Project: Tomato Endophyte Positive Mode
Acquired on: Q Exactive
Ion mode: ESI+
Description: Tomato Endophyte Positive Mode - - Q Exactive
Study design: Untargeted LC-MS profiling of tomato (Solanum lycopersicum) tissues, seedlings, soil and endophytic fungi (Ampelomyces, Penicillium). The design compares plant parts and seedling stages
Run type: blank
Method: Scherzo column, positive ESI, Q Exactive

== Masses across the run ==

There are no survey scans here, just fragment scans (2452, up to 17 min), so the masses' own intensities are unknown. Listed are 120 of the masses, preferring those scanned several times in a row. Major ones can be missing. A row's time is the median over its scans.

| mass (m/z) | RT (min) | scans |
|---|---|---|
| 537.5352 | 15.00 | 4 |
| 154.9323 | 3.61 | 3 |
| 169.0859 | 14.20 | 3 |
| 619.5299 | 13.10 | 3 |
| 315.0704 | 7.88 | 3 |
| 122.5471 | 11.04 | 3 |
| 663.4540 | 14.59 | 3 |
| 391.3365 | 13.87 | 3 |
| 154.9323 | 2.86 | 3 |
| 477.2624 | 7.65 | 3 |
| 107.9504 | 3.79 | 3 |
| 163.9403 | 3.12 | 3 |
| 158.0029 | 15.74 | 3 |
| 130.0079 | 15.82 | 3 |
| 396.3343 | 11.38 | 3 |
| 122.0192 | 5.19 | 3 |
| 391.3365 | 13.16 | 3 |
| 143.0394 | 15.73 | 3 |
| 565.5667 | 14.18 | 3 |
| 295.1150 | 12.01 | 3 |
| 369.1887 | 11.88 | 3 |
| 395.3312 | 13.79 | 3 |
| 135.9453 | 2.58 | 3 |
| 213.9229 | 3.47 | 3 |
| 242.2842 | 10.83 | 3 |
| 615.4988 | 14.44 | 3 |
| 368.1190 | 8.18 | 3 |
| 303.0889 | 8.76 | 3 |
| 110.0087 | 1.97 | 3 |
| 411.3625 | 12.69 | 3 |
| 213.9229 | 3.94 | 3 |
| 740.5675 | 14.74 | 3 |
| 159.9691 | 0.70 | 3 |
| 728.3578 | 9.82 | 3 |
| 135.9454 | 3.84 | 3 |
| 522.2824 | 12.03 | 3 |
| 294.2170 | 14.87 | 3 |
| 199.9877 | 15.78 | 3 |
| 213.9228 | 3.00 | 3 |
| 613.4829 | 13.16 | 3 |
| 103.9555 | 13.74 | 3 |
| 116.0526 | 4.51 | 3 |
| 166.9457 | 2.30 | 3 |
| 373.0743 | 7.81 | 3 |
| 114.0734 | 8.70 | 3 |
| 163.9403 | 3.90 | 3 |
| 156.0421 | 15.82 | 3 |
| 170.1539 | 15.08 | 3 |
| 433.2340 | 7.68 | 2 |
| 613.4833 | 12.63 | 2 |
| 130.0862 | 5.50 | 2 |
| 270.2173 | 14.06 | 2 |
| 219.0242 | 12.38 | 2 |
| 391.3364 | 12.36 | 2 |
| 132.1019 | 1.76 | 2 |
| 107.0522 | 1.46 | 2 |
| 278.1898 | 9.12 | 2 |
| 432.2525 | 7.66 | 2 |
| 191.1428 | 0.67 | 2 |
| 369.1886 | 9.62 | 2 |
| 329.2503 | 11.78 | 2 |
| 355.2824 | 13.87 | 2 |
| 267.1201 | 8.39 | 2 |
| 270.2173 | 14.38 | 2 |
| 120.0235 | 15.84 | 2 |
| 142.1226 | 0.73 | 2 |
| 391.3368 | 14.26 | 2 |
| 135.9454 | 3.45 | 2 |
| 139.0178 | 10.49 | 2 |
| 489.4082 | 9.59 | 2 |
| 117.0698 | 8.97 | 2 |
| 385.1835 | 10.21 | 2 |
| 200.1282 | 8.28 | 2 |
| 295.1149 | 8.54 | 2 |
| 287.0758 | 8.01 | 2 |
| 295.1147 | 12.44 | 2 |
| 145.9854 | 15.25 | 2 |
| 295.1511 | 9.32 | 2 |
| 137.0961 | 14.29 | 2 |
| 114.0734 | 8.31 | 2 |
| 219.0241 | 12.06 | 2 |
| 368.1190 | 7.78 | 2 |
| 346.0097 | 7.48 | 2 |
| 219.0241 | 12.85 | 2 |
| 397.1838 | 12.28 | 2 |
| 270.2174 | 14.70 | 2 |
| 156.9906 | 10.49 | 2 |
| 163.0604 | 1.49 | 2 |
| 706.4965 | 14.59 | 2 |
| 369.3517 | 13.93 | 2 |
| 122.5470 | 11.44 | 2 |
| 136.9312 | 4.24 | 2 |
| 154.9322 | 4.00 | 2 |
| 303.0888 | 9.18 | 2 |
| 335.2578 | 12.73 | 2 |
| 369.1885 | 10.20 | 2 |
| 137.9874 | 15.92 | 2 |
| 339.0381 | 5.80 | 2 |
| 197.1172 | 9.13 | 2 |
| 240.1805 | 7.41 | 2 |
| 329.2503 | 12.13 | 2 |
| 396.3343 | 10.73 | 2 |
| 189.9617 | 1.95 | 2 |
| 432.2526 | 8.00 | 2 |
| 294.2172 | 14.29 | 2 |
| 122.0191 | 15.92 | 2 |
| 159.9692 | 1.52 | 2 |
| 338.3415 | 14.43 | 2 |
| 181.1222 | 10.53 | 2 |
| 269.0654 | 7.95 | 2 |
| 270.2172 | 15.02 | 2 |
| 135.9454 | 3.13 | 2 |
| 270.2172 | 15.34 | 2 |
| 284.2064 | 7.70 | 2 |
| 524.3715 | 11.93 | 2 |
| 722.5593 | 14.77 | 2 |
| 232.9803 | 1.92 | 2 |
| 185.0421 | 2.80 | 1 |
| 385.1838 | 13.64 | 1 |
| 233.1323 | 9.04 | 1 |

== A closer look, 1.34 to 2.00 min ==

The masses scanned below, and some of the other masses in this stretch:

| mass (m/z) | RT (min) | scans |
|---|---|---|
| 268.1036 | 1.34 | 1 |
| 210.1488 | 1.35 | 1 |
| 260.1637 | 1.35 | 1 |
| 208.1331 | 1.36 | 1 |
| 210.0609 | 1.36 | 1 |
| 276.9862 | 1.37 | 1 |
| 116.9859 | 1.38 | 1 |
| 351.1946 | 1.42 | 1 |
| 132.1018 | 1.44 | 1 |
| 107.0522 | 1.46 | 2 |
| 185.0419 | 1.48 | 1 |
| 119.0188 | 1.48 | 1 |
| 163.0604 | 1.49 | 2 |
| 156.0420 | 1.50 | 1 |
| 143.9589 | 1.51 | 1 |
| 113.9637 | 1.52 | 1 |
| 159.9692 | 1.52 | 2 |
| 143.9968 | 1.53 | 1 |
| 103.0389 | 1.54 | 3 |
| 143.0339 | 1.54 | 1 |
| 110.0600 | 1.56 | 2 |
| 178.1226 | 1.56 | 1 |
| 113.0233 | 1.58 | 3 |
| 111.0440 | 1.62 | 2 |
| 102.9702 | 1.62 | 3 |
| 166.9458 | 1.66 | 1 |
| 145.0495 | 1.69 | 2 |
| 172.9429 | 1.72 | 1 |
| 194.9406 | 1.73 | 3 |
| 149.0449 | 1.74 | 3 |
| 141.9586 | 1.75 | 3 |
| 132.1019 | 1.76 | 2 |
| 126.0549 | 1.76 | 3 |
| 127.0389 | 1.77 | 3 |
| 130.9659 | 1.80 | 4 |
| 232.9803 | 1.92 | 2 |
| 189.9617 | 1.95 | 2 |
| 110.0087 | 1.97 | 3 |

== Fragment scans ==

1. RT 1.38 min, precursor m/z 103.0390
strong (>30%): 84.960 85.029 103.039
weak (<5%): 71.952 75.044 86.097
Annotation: Ion C4H7O3+, likely [M+H]+ of C4H6O3; structure open.

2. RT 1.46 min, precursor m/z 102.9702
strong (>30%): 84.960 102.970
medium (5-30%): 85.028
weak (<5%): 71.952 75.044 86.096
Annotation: Reads as inorganic or metal-containing ion.

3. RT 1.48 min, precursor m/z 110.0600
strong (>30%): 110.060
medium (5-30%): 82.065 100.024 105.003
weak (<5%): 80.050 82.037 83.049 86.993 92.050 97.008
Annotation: Ion formula C6H8NO+; adduct and structure open.

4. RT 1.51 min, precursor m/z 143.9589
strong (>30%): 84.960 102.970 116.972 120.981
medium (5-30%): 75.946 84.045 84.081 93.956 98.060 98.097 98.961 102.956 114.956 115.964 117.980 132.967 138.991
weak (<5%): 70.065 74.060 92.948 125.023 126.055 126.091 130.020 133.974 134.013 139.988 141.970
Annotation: Reads as inorganic or metal-containing ion.

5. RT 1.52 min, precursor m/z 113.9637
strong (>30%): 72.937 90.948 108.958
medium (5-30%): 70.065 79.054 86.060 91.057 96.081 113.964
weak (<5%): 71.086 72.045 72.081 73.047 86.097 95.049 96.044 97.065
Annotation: Reads as iron adduct ion (FeC2H4NO+).

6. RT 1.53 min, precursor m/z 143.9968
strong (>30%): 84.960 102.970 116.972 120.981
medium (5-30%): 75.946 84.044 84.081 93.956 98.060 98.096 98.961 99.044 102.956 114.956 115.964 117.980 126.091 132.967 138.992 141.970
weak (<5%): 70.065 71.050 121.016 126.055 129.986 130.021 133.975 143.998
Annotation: Reads as calcium adduct ion (CaC4H5N2Na+). This scan alone may not settle the call.

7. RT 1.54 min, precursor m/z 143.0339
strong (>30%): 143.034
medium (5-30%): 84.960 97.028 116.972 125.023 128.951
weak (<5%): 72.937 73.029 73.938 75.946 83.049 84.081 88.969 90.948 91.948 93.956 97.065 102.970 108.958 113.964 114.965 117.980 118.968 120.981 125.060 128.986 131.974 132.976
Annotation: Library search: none. Formula: undetermined. Precursor loses H2O to 125.023, CH2O2 to 97.028. Low-mass fragments fit 125.023 C6H5O3+, 97.028 C5H5O2+, 83.049 C5H7O+, 73.029 C3H5O2+.

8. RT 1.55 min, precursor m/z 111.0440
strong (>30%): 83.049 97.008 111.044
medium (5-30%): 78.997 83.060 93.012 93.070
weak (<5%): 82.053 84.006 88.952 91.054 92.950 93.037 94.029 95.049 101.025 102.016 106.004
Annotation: Ion C6H7O2+, likely [M+H]+ of C6H6O2; structure open.

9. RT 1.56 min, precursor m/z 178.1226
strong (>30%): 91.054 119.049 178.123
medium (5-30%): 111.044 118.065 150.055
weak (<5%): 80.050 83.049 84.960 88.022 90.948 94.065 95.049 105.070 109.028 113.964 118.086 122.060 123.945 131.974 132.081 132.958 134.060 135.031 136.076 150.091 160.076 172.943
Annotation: Ion formula C11H16NO+; adduct and structure open.
Assigned peaks: 83.049 C5H7O+ (C6H9N lost); 91.054 C7H7+ (C4H9NO lost); 95.049 C6H7O+ (C5H9N lost); 118.065 C8H8N+ (C3H8O lost); 119.049 C8H7O+ (C3H9N lost); 122.060 C7H8NO+ (C4H8 lost); 150.091 C9H12NO+ (C2H4 lost); 178.123 precursor

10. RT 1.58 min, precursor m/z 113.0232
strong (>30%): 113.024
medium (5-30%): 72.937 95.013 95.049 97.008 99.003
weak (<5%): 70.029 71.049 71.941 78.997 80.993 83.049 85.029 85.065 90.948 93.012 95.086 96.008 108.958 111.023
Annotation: Ion C5H5O3+, likely [M+H]+ of C5H4O3; structure open.

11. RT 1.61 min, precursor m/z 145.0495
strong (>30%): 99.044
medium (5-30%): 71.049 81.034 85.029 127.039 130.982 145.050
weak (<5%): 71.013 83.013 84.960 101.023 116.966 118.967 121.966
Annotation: Ion formula C6H9O4+; adduct and structure open.
Assigned peaks: 71.049 C4H7O+ (C2H2O3 lost); 81.034 C5H5O+ (CH2O2 + H2O lost); 85.029 C4H5O2+ (C2H4O2 lost); 99.044 C5H7O2+ (CH2O2 lost); 127.039 C6H7O3+ (H2O lost); 145.050 precursor

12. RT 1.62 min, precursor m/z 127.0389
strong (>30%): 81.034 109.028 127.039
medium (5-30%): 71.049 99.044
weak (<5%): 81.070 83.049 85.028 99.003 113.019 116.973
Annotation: Ion formula C6H7O3+; adduct and structure open.
Assigned peaks: 71.049 C4H7O+ (C2O2 lost); 81.034 C5H5O+ (CH2O2 lost); 99.044 C5H7O2+ (CO lost); 109.028 C6H5O2+ (H2O lost); 127.039 precursor

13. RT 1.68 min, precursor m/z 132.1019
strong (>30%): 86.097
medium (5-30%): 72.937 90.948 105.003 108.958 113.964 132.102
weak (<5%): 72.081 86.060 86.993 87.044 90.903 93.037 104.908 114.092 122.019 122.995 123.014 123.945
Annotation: Ion C6H14NO2+, likely [M+H]+ of C6H13NO2; structure open. Class: Carboxylic acids and derivatives.
Assigned peaks: 86.097 C5H12N+ (CH2O2 lost); 132.102 precursor
Ranked candidates for C6H13NO2 [M+H]+: Leucine, CC(C)CC(N)C(=O)O 0.22; Isoleucine, CCC(C)C(N)C(=O)O 0.12; Norleucine, CCCCC(N)C(=O)O 0.05; something else 0.61

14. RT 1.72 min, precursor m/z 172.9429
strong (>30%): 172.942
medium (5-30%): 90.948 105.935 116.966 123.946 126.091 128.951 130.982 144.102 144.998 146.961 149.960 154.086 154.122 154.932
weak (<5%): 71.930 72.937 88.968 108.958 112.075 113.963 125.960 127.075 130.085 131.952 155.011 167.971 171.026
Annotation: Reads as inorganic or metal-containing ion.

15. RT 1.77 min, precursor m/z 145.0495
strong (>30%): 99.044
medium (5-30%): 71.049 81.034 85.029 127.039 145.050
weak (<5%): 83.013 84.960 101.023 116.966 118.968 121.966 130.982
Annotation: Ion formula C6H9O4+; adduct and structure open.
Assigned peaks: 71.049 C4H7O+ (C2H2O3 lost); 81.034 C5H5O+ (CH2O2 + H2O lost); 85.029 C4H5O2+ (C2H4O2 lost); 99.044 C5H7O2+ (CH2O2 lost); 127.039 C6H7O3+ (H2O lost); 145.050 precursor

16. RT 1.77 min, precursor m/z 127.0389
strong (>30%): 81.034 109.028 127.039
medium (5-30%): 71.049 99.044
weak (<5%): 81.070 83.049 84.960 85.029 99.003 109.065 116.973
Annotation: Ion formula C6H7O3+; adduct and structure open.
Assigned peaks: 71.049 C4H7O+ (C2O2 lost); 81.034 C5H5O+ (CH2O2 lost); 99.044 C5H7O2+ (CO lost); 109.028 C6H5O2+ (H2O lost); 127.039 precursor

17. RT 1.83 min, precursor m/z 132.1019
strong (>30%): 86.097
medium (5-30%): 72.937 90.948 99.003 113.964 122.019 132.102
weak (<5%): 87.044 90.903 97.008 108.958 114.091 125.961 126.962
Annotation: Ion C6H14NO2+, likely [M+H]+ of C6H13NO2; structure open. Class: Carboxylic acids and derivatives.
Assigned peaks: 86.097 C5H12N+ (CH2O2 lost); 132.102 precursor
Ranked candidates for C6H13NO2 [M+H]+: Leucine, CC(C)CC(N)C(=O)O 0.22; Isoleucine, CCC(C)C(N)C(=O)O 0.12; Norleucine, CCCCC(N)C(=O)O 0.05; something else 0.61

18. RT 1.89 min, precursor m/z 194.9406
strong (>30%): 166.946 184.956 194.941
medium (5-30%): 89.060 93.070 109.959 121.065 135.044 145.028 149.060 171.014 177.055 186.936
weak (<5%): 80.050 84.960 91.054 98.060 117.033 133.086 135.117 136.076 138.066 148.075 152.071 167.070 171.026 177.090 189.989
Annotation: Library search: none. Formula: undetermined. Precursor loses CO to 166.946.

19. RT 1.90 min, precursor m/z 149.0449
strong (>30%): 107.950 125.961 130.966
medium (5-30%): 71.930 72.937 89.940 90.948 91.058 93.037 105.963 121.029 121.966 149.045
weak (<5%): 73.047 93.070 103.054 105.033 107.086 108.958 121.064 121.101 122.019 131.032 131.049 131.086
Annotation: Best ion formula, uncertain: C5H9O5+. This scan alone may not settle the call. Some main peaks are unassigned, so the spectrum may be mixed.

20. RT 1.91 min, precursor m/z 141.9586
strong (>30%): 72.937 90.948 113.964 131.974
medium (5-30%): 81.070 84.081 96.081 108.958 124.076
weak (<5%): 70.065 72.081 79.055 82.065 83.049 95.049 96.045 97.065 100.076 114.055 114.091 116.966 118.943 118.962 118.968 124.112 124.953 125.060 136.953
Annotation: Reads as inorganic or metal-containing ion.

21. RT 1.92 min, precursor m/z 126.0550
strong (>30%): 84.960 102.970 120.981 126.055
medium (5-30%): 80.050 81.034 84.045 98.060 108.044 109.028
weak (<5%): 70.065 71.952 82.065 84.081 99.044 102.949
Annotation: Ion C6H8NO2+, likely [M+H]+ of C6H7NO2; structure open. Some main peaks are unassigned, so the spectrum may be mixed.

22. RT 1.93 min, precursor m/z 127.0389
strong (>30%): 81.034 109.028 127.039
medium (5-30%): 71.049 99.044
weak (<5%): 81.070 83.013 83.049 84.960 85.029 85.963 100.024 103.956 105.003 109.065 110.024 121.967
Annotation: Ion formula C6H7O3+; adduct and structure open.
Assigned peaks: 71.049 C4H7O+ (C2O2 lost); 81.034 C5H5O+ (CH2O2 lost); 99.044 C5H7O2+ (CO lost); 109.028 C6H5O2+ (H2O lost); 127.039 precursor

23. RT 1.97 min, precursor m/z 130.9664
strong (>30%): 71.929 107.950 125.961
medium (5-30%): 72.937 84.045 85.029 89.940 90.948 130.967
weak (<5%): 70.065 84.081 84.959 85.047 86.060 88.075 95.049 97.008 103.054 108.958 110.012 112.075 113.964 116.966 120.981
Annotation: Reads as inorganic or metal-containing ion.

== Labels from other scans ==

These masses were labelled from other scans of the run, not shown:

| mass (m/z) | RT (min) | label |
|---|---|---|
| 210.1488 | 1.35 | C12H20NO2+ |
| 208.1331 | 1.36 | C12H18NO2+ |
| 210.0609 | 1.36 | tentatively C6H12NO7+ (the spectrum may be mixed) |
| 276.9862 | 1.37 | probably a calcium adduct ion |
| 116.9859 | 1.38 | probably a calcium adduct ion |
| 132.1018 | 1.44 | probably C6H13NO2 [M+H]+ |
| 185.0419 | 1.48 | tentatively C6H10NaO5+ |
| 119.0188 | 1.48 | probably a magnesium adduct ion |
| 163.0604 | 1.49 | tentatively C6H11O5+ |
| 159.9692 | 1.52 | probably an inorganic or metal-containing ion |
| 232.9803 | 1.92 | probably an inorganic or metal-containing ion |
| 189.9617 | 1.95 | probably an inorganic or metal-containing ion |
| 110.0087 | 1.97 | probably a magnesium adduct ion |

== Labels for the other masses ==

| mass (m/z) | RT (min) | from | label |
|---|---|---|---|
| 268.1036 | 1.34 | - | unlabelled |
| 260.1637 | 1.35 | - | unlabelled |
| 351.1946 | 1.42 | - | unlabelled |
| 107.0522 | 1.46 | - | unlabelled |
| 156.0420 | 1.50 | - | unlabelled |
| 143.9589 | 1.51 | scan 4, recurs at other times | probably an inorganic or metal-containing ion (perhaps background, or a peak's tail) |
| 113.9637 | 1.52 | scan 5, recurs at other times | probably an iron adduct ion (perhaps background, or a peak's tail) |
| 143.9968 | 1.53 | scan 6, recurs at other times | probably a calcium adduct ion (perhaps background, or a peak's tail) |
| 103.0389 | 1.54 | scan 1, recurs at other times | probably C4H6O3 [M+H]+ (perhaps background, or a peak's tail) |
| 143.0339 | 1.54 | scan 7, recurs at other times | unlabelled (perhaps background, or a peak's tail) |
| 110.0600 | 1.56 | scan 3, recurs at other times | probably C6H8NO+ (perhaps background, or a peak's tail) |
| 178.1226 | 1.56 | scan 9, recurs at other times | C11H16NO+ (perhaps background, or a peak's tail) |
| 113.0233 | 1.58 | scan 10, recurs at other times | probably C5H4O3 [M+H]+ (perhaps background, or a peak's tail) |
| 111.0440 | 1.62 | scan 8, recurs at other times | probably C6H6O2 [M+H]+ (perhaps background, or a peak's tail) |
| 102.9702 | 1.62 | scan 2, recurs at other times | probably an inorganic or metal-containing ion (perhaps background, or a peak's tail) |
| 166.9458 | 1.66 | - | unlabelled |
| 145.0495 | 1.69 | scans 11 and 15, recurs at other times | C6H9O4+ (perhaps background, or a peak's tail) |
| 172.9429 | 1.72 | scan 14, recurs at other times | probably an inorganic or metal-containing ion (perhaps background, or a peak's tail) |
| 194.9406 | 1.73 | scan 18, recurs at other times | unlabelled (perhaps background, or a peak's tail) |
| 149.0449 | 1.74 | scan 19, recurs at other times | tentatively C5H9O5+ (the spectrum may be mixed) (perhaps background, or a peak's tail) |
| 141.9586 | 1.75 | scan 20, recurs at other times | probably an inorganic or metal-containing ion (perhaps background, or a peak's tail) |
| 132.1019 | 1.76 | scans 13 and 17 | probably C6H13NO2 [M+H]+ |
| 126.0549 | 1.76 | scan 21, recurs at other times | probably C6H7NO2 [M+H]+ (the spectrum may be mixed) (perhaps background, or a peak's tail) |
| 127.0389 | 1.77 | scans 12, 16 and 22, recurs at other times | C6H7O3+ (perhaps background, or a peak's tail) |
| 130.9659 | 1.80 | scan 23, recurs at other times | probably an inorganic or metal-containing ion (perhaps background, or a peak's tail) |